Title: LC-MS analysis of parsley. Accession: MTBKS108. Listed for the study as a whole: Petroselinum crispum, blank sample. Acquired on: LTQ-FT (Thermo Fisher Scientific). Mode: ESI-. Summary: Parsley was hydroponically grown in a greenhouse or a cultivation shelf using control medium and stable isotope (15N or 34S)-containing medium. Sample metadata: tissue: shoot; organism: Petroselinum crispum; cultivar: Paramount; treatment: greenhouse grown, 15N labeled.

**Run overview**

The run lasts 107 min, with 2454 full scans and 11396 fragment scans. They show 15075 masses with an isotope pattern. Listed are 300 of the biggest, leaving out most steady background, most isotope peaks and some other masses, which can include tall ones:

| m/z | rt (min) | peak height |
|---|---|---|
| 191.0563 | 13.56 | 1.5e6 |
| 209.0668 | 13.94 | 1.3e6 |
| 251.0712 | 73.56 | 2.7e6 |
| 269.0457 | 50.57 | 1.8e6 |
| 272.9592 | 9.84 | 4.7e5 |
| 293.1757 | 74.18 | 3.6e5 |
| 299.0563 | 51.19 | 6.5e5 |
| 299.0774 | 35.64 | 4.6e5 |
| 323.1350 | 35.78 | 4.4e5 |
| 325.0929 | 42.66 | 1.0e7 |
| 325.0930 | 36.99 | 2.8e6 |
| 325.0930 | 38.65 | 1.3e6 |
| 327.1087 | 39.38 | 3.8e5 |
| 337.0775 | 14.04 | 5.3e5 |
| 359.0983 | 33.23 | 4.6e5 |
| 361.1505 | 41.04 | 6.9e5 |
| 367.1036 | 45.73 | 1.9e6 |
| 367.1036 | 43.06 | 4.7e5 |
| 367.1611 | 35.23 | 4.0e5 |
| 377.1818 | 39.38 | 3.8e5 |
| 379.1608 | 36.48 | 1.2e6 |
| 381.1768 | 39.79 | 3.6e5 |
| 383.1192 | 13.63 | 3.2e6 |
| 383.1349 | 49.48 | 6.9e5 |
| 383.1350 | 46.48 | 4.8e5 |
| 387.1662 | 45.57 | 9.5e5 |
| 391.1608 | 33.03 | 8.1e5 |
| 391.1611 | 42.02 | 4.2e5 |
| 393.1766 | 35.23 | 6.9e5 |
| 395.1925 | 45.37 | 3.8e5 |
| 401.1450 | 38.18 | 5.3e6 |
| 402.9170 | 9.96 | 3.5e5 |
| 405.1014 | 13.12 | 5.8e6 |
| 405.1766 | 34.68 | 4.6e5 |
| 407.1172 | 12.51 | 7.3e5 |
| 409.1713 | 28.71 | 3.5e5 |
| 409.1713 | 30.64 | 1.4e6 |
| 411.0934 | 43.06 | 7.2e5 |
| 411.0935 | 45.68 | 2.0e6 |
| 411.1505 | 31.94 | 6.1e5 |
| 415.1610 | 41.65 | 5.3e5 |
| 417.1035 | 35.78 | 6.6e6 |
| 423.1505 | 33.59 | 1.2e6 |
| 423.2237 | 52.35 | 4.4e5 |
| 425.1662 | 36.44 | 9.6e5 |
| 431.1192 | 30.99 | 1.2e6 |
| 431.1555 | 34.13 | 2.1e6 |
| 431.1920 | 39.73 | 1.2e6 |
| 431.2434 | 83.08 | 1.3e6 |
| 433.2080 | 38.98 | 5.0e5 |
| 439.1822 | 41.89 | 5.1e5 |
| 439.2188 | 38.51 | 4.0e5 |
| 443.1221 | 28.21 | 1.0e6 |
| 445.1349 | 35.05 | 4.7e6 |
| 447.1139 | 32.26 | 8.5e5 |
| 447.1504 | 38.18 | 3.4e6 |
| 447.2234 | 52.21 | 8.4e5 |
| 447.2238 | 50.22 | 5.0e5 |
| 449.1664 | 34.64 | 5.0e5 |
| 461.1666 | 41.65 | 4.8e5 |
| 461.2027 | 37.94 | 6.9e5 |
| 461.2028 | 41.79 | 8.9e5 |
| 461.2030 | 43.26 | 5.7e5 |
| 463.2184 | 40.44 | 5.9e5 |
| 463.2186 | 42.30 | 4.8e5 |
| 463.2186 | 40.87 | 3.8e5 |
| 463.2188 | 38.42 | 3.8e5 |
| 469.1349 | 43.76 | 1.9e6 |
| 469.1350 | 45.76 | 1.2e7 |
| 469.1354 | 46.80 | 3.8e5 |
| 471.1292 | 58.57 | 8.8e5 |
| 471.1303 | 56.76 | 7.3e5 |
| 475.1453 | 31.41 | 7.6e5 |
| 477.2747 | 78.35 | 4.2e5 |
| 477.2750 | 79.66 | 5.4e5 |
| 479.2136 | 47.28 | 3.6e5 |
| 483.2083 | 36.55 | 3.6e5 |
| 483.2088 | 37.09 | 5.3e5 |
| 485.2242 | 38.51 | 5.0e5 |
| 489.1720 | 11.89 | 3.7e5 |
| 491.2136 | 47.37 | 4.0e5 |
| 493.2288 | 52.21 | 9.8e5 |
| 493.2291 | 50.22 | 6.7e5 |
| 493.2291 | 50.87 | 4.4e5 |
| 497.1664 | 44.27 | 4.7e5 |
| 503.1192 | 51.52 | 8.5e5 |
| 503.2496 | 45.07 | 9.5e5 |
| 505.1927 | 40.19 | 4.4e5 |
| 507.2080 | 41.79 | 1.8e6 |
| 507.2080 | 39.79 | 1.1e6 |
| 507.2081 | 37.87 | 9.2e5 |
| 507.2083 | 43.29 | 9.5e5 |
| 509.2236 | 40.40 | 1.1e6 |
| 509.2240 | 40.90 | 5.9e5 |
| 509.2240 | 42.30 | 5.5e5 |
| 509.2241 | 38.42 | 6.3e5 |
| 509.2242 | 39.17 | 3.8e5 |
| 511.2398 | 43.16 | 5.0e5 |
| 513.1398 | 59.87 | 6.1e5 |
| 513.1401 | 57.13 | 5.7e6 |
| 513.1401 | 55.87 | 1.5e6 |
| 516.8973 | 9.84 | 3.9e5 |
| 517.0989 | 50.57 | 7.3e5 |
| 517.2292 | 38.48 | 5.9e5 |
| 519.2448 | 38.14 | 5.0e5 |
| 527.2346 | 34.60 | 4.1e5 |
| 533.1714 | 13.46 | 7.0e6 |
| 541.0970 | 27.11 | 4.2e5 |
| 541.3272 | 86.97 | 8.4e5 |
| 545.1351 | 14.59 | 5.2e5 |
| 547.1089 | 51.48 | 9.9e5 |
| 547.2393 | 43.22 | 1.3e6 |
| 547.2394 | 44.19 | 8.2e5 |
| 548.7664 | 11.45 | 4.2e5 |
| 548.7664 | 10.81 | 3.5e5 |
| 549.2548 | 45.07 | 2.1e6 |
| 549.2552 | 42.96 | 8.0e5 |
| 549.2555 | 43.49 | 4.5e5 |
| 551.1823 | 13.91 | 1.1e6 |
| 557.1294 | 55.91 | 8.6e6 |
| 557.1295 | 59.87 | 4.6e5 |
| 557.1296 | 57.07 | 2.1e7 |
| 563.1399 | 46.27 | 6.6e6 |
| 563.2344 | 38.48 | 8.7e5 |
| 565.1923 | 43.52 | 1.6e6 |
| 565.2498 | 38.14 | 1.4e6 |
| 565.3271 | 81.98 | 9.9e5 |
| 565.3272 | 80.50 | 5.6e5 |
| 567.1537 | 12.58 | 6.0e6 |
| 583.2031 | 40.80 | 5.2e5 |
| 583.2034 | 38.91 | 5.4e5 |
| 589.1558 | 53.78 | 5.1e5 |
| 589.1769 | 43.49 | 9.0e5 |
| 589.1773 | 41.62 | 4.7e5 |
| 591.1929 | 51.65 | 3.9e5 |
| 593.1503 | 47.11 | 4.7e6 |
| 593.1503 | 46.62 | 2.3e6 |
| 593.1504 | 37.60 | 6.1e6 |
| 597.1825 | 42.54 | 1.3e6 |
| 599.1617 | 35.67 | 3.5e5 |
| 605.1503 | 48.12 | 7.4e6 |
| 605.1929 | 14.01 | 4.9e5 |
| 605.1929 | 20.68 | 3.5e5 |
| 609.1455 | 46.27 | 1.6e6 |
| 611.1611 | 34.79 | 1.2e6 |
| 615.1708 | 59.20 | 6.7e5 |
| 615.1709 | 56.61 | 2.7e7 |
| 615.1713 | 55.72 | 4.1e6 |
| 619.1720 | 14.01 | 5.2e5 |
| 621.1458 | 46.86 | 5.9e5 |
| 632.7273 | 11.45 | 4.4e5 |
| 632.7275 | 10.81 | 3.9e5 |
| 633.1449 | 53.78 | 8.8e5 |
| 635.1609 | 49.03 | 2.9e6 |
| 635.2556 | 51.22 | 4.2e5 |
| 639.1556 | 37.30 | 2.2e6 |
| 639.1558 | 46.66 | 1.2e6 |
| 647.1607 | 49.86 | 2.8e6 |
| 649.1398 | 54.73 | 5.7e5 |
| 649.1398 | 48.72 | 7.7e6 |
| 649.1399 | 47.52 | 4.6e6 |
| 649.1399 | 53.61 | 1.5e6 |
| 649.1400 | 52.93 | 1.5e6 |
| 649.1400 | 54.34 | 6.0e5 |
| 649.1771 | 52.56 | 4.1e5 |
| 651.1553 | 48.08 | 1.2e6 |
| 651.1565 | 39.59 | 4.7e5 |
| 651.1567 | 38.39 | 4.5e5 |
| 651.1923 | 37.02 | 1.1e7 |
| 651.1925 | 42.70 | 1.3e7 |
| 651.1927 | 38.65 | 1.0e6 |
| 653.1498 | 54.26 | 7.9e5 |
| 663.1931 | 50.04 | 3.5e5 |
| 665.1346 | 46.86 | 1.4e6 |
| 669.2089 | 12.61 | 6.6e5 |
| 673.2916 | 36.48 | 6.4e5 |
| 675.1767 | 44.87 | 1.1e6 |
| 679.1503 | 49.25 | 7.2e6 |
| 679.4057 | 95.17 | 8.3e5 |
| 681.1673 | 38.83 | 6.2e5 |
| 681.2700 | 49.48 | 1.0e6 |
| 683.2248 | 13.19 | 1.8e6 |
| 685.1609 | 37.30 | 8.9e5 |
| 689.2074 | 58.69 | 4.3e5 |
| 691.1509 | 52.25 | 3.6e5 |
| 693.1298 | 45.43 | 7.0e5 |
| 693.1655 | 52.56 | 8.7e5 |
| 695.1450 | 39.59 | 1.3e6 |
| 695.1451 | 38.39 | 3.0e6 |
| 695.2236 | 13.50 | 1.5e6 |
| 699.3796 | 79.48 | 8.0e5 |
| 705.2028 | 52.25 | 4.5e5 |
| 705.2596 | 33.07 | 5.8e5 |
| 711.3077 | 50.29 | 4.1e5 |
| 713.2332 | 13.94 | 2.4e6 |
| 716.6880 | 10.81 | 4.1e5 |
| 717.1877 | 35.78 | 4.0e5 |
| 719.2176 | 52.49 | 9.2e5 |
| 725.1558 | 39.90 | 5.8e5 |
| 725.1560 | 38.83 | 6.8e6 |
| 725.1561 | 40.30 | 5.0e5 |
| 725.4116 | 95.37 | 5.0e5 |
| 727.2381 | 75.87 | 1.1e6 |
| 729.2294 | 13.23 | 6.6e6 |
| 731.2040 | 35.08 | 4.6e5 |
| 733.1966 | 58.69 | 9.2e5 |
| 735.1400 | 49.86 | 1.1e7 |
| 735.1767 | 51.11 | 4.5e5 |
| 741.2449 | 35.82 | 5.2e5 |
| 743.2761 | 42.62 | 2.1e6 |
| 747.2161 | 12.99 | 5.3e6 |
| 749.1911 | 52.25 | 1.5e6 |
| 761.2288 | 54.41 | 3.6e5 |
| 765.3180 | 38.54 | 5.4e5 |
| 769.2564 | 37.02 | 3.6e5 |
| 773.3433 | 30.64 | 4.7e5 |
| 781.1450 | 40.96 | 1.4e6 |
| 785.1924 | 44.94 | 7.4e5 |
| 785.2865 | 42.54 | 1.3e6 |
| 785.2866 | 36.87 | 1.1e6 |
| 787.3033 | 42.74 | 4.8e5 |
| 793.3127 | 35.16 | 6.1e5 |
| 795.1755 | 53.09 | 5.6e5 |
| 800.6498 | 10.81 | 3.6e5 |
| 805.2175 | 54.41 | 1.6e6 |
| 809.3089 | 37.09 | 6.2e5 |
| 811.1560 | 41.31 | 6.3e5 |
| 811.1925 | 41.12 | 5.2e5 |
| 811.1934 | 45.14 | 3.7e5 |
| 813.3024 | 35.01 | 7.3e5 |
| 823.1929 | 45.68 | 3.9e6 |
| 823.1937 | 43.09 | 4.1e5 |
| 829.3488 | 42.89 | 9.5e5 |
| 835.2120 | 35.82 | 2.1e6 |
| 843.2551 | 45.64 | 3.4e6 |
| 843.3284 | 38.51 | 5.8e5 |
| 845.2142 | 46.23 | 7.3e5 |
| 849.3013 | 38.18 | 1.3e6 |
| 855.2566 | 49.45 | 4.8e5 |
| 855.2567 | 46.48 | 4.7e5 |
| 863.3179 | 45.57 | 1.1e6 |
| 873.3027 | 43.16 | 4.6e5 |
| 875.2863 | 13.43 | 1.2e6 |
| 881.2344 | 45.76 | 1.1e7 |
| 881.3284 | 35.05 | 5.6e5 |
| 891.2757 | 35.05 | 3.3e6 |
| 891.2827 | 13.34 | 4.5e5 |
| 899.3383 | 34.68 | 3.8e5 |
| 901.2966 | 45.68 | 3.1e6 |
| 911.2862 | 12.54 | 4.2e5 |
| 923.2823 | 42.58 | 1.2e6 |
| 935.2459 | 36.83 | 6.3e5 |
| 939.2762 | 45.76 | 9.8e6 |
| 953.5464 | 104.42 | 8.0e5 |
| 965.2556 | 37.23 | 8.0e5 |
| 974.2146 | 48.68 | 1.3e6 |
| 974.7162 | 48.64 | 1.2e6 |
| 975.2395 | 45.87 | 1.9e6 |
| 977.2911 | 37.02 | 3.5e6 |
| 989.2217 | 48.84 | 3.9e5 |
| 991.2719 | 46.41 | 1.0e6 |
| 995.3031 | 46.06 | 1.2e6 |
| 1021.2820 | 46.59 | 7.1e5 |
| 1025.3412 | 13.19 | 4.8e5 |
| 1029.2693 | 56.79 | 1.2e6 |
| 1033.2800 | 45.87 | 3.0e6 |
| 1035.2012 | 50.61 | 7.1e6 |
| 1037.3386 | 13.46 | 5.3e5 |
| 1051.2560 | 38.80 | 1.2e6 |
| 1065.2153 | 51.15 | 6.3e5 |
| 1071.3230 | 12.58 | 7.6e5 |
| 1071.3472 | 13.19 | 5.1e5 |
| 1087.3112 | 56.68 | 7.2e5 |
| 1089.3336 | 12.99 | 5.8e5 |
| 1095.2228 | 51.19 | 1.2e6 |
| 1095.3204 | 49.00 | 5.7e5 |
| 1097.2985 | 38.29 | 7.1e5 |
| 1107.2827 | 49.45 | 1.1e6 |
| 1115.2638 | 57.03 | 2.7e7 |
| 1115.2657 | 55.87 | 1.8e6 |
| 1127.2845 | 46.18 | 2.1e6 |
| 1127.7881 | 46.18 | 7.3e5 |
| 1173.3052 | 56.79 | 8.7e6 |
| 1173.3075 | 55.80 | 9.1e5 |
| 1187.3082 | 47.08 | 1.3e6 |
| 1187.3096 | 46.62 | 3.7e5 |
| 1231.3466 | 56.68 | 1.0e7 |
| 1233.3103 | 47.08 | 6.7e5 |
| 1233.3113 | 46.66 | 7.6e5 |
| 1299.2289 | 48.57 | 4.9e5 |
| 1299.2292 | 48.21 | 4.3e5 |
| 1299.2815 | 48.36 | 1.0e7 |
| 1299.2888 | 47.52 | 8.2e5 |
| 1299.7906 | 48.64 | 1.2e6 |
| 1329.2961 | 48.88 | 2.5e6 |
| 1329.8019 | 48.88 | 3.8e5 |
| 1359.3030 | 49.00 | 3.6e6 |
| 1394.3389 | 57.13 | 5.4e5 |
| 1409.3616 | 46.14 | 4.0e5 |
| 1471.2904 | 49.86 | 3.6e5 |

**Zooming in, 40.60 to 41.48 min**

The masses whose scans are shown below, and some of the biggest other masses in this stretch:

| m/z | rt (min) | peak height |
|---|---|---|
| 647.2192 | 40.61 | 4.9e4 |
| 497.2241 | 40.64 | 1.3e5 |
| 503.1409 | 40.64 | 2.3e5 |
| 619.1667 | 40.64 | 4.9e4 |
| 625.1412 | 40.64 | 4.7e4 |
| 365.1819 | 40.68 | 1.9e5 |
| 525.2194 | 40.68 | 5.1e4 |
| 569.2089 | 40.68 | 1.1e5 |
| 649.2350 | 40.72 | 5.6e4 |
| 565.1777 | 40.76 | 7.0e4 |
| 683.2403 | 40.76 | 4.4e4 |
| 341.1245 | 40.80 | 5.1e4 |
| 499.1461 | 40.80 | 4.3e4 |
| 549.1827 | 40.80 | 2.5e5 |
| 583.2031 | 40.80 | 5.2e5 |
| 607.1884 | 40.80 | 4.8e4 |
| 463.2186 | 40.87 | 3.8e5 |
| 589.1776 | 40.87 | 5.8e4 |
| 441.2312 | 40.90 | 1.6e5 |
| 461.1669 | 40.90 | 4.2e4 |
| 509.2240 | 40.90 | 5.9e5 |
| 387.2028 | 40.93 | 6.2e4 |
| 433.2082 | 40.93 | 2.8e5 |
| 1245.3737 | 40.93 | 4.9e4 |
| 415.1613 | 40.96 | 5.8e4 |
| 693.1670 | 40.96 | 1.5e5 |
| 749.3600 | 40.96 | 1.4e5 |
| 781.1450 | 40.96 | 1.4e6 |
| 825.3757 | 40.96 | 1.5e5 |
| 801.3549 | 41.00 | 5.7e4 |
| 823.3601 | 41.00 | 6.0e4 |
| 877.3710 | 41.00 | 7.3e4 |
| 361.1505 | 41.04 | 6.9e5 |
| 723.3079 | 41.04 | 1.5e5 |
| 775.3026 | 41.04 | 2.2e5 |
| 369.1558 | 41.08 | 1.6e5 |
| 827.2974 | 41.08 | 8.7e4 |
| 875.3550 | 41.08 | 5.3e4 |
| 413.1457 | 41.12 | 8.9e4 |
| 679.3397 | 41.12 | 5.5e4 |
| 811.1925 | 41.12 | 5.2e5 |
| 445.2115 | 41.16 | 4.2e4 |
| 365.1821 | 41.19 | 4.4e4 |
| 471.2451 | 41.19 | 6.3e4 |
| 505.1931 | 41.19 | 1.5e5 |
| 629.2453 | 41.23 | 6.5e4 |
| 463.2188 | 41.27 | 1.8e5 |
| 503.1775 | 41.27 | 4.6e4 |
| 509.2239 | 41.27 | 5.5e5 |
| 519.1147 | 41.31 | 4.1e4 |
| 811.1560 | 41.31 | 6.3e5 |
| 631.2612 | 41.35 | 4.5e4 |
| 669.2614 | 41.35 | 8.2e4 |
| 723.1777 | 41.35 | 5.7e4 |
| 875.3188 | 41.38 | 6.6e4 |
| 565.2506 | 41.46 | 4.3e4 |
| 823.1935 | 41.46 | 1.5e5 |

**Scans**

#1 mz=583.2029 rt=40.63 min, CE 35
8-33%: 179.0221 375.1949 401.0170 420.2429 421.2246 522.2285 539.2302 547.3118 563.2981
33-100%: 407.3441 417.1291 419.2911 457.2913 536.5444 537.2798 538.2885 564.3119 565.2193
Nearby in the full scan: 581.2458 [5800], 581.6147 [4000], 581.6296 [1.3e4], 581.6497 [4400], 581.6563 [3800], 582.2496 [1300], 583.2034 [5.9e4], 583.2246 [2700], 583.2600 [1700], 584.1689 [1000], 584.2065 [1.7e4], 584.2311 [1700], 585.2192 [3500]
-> Ion formula probably C27H35O14-. This scan alone may not settle the call. Much of the strong signal is not assigned to this ion.

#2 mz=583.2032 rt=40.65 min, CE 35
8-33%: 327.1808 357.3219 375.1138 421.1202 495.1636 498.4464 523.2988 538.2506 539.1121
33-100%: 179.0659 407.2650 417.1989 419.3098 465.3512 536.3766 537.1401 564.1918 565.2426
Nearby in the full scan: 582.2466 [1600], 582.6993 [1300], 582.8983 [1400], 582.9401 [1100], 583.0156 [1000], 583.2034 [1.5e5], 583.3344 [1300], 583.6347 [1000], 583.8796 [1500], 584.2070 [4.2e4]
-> Ion formula probably C27H35O14-. Much of the strong signal is not assigned to this ion.

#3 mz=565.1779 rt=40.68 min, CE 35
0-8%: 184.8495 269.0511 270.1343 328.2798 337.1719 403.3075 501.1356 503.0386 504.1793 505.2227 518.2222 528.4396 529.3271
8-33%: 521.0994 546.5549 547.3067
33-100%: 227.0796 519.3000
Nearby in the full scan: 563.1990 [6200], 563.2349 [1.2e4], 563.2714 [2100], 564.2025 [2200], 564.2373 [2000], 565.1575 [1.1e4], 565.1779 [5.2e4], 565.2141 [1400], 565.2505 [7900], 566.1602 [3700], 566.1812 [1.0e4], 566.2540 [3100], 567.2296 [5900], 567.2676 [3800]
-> Ion formula probably C23H33O16-. This scan alone may not settle the call. Much of the strong signal is not assigned to this ion.

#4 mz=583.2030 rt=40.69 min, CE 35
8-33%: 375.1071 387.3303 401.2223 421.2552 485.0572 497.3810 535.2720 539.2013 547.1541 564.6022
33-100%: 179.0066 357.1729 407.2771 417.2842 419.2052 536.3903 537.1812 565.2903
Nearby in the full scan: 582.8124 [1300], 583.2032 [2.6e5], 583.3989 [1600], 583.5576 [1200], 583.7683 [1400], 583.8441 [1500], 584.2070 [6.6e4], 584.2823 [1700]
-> Ion formula probably C27H35O14-. This scan alone may not settle the call. Much of the strong signal is not assigned to this ion.

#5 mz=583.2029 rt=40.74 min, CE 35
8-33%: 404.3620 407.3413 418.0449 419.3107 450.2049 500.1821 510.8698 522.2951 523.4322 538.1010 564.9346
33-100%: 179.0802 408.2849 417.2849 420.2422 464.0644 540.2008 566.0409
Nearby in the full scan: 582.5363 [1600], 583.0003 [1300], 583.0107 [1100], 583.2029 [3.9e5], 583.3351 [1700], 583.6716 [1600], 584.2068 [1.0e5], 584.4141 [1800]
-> Ion formula probably C27H35O14-. This scan alone may not settle the call. Much of the strong signal is not assigned to this ion.

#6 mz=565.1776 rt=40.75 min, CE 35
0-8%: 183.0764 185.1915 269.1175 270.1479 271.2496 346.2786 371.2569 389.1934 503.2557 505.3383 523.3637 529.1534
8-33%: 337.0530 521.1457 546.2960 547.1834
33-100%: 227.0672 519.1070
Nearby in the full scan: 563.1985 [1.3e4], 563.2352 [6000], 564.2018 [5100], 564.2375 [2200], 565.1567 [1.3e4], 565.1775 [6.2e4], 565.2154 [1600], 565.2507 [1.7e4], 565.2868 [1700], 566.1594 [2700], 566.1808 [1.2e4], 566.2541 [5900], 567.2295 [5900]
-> Ion formula probably C23H33O16-. This scan alone may not settle the call. Much of the strong signal is not assigned to this ion.

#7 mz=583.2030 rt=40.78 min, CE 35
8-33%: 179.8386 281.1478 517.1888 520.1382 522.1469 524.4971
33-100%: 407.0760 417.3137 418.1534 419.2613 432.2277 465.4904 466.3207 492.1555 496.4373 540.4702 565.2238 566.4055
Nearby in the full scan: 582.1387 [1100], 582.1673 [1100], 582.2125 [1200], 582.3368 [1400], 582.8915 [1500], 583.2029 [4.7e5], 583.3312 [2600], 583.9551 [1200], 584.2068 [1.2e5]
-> Ion formula probably C27H35O14-. This scan alone may not settle the call. Much of the strong signal is not assigned to this ion.

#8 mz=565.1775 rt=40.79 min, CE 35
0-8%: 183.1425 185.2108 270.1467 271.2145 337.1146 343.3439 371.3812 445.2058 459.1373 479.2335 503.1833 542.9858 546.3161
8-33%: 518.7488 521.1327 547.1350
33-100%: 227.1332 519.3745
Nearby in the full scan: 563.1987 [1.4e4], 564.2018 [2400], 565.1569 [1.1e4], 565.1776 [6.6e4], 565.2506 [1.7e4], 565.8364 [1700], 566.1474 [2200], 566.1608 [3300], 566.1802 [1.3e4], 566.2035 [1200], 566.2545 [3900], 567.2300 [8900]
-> Ion formula probably C23H33O16-. This scan alone may not settle the call. Much of the strong signal is not assigned to this ion.

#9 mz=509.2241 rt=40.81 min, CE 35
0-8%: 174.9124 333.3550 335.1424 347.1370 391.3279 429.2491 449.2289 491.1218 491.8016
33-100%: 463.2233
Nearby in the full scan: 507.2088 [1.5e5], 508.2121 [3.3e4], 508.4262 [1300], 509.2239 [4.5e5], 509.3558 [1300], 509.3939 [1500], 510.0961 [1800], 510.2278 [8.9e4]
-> Ion formula probably C22H37O13-. This scan alone may not settle the call.

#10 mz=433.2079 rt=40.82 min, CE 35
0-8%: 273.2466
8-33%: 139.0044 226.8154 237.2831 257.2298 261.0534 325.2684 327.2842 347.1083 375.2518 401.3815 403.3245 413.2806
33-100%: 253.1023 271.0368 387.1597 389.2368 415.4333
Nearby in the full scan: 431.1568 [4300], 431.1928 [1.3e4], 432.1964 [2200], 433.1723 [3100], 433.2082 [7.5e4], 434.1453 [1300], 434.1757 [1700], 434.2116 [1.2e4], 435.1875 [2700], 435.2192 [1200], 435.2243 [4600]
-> Ion formula C20H33O10-; adduct and structure open. This scan alone may not settle the call. Much of the strong signal is not assigned to this ion.

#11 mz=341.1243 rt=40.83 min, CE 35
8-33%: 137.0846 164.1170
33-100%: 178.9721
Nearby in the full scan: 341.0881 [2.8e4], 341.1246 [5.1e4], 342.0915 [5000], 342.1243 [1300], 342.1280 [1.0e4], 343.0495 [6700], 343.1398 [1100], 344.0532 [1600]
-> Ion formula probably C16H21O8-. This scan alone may not settle the call. Much of the strong signal is not assigned to this ion.

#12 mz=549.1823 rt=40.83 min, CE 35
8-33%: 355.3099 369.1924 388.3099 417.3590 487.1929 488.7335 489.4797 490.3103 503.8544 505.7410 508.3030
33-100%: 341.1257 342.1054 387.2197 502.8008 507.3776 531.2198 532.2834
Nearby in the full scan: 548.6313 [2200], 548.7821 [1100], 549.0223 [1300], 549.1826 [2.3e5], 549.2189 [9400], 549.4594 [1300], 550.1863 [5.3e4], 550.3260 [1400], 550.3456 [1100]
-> Ion formula probably C23H33O15-. Much of the strong signal is not assigned to this ion.

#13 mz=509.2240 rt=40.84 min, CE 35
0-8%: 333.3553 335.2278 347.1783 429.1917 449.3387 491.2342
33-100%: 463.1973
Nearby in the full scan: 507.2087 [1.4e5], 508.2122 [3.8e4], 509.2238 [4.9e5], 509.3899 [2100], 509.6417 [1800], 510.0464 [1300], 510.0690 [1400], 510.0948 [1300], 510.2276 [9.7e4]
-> Ion formula probably C22H37O13-. Another ion of the same compound would help confirm this. Much of the strong signal is not assigned to this ion.

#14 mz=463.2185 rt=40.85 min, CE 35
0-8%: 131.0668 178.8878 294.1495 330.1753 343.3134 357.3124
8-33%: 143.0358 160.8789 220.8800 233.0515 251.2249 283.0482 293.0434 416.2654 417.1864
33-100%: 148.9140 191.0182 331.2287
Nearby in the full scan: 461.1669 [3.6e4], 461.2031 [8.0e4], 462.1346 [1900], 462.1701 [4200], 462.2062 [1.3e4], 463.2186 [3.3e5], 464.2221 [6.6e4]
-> Ion formula probably C21H35O11-. This scan alone may not settle the call. Much of the strong signal is not assigned to this ion.

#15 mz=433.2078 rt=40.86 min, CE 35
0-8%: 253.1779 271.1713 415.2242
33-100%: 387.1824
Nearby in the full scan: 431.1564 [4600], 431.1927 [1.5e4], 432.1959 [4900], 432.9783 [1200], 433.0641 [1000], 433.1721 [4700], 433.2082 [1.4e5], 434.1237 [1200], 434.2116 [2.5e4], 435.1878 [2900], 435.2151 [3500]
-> Ion formula C20H33O10-; adduct and structure open. This scan alone may not settle the call. Much of the strong signal is not assigned to this ion.

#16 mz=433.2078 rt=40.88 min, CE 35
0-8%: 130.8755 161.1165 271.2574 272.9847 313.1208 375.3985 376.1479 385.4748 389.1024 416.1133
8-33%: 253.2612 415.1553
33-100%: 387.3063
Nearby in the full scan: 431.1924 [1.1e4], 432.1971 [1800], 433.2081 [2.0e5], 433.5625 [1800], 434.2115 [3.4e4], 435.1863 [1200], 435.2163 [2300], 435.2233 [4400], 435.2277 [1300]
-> Ion formula C20H33O10-; adduct and structure open. This scan alone may not settle the call. Much of the strong signal is not assigned to this ion.

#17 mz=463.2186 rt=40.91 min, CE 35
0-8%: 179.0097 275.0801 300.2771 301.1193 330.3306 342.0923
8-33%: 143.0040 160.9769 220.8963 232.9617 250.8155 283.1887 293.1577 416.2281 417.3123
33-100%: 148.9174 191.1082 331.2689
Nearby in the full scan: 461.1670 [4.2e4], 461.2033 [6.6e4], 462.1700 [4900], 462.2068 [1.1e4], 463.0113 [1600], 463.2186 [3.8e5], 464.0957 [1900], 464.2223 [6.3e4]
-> Ion formula probably C21H35O11-. This scan alone may not settle the call. Much of the strong signal is not assigned to this ion.

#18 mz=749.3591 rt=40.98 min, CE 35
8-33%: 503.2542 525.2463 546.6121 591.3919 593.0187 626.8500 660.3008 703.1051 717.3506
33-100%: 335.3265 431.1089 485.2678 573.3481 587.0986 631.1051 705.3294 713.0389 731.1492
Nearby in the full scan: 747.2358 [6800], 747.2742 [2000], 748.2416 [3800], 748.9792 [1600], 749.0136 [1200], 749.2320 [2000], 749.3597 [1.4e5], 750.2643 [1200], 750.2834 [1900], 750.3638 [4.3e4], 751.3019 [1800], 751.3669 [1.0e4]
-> Formula: undetermined. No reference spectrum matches.

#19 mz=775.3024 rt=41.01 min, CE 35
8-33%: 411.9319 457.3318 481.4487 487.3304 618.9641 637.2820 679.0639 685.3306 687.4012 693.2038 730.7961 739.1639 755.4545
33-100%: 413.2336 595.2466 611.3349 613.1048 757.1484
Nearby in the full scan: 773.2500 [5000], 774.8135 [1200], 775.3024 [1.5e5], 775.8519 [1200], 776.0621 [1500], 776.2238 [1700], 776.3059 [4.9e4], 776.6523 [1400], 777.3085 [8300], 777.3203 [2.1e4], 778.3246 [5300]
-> Ion formula probably C35H51O19-. Much of the strong signal is not assigned to this ion.

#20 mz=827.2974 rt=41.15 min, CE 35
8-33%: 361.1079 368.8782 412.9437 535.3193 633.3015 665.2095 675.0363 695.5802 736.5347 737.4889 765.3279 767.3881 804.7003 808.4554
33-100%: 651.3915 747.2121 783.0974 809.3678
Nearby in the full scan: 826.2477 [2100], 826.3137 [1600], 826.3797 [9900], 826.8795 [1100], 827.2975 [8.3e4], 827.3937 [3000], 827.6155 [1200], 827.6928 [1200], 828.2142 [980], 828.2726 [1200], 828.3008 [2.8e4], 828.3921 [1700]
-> Ion formula probably C38H51O20-. Much of the strong signal is not assigned to this ion.

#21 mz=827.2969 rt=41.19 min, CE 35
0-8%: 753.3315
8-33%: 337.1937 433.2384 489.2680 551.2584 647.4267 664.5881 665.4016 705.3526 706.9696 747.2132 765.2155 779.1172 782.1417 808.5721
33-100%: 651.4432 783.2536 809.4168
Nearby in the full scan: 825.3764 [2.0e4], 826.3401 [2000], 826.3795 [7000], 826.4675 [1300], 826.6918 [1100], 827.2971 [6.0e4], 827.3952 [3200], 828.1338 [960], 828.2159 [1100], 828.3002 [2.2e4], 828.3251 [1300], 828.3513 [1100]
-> Ion formula probably C38H51O20-. Much of the strong signal is not assigned to this ion.

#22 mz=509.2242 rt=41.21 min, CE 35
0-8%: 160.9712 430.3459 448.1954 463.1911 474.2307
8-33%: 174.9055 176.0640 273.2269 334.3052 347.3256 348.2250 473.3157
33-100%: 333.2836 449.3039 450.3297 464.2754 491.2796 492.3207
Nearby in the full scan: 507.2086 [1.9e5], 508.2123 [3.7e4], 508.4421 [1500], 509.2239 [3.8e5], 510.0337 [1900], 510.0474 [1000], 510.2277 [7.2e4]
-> Ion formula probably C22H37O13-. This scan alone may not settle the call. Much of the strong signal is not assigned to this ion.

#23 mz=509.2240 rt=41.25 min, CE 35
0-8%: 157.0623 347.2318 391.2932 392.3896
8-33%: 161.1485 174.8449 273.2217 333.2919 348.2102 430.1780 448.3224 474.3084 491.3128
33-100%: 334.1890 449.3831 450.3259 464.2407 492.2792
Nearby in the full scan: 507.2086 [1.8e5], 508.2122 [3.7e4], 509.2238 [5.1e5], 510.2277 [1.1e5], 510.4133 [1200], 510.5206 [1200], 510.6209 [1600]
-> Ion formula probably C22H37O13-. This scan alone may not settle the call. Much of the strong signal is not assigned to this ion.

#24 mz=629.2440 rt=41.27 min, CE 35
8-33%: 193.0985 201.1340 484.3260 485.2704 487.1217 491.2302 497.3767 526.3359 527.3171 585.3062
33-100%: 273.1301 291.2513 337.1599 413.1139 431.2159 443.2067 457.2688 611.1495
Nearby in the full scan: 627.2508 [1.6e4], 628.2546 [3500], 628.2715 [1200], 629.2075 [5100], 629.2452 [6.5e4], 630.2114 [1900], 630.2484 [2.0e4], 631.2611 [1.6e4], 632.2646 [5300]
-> Ion formula probably C29H41O15-. This scan alone may not settle the call.

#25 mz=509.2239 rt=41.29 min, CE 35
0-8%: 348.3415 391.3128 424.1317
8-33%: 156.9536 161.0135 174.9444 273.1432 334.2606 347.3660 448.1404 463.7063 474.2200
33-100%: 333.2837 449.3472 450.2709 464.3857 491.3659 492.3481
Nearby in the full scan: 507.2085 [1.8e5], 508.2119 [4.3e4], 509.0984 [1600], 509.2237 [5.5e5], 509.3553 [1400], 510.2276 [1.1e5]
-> Ion formula probably C22H37O13-. This scan alone may not settle the call. Much of the strong signal is not assigned to this ion.

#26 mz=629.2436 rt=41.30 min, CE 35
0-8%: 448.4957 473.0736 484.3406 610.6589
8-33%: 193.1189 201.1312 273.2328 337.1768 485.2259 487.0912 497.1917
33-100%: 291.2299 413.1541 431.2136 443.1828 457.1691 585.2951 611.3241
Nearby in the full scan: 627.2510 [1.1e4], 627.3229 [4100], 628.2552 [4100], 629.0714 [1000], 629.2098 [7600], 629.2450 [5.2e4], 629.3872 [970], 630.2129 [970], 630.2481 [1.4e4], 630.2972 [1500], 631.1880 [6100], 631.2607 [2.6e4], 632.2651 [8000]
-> Ion formula probably C29H41O15-. This scan alone may not settle the call. Much of the strong signal is not assigned to this ion.

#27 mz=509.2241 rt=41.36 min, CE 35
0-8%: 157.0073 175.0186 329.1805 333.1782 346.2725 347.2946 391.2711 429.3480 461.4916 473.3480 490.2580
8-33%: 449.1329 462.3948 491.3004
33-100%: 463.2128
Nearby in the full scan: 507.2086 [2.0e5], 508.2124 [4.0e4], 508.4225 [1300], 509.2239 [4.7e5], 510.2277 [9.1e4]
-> Ion formula probably C22H37O13-.

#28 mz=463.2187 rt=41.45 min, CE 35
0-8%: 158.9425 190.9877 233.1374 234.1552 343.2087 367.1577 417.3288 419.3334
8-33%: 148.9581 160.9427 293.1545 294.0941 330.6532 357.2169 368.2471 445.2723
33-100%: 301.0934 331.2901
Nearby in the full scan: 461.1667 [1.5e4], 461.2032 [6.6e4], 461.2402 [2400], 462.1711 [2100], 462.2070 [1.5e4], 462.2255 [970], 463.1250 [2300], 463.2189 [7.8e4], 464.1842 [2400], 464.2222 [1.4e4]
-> Ion formula probably C21H35O11-. This scan alone may not settle the call. Much of the strong signal is not assigned to this ion.

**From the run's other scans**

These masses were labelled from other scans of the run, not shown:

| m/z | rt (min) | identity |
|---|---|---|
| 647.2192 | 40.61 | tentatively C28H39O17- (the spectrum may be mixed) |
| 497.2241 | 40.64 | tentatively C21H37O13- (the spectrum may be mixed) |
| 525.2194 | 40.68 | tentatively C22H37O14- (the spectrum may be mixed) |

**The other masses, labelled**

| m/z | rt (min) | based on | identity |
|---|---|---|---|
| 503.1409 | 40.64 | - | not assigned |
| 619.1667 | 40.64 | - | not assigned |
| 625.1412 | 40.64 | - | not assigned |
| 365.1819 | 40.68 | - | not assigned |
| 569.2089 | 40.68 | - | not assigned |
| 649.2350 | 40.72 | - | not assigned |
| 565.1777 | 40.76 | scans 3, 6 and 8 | tentatively C23H33O16- (the spectrum may be mixed) |
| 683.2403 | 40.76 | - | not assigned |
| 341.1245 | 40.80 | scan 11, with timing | C16H21O8-, probably an in-source fragment of the molecule that gives 549.1827 (tentatively C23H33O15-) |
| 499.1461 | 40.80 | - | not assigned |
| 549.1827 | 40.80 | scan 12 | tentatively C23H33O15- (the spectrum may be mixed) |
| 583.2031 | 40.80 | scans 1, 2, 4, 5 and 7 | tentatively C27H35O14- (the spectrum may be mixed) |
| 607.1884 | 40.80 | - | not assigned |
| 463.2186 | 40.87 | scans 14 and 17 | tentatively C21H35O11- (the spectrum may be mixed) |
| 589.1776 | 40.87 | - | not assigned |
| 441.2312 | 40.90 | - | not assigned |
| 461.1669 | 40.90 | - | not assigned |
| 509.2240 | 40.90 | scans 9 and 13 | tentatively C22H37O13- |
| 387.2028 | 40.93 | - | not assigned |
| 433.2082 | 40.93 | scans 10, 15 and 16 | probably C20H33O10- (the spectrum may be mixed) |
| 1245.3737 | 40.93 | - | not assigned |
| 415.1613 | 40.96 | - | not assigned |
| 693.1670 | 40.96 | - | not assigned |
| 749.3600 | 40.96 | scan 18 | not assigned |
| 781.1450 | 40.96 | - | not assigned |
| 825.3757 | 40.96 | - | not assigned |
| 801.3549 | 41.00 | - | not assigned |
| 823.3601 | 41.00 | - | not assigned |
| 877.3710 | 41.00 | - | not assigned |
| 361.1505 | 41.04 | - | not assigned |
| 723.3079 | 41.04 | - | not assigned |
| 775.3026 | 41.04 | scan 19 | tentatively C35H51O19- (the spectrum may be mixed) |
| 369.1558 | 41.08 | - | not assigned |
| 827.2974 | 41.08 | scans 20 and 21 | tentatively C38H51O20- (the spectrum may be mixed) |
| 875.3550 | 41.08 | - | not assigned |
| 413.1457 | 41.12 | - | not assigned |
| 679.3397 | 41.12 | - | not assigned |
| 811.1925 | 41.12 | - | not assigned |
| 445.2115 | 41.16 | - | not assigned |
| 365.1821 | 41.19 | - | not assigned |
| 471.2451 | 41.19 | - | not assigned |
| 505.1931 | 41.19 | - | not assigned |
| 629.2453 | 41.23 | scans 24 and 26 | tentatively C29H41O15- |
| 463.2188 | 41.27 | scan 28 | tentatively C21H35O11- (the spectrum may be mixed) |
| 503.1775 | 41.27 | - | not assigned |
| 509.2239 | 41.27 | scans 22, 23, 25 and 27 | tentatively C22H37O13- (the spectrum may be mixed) |
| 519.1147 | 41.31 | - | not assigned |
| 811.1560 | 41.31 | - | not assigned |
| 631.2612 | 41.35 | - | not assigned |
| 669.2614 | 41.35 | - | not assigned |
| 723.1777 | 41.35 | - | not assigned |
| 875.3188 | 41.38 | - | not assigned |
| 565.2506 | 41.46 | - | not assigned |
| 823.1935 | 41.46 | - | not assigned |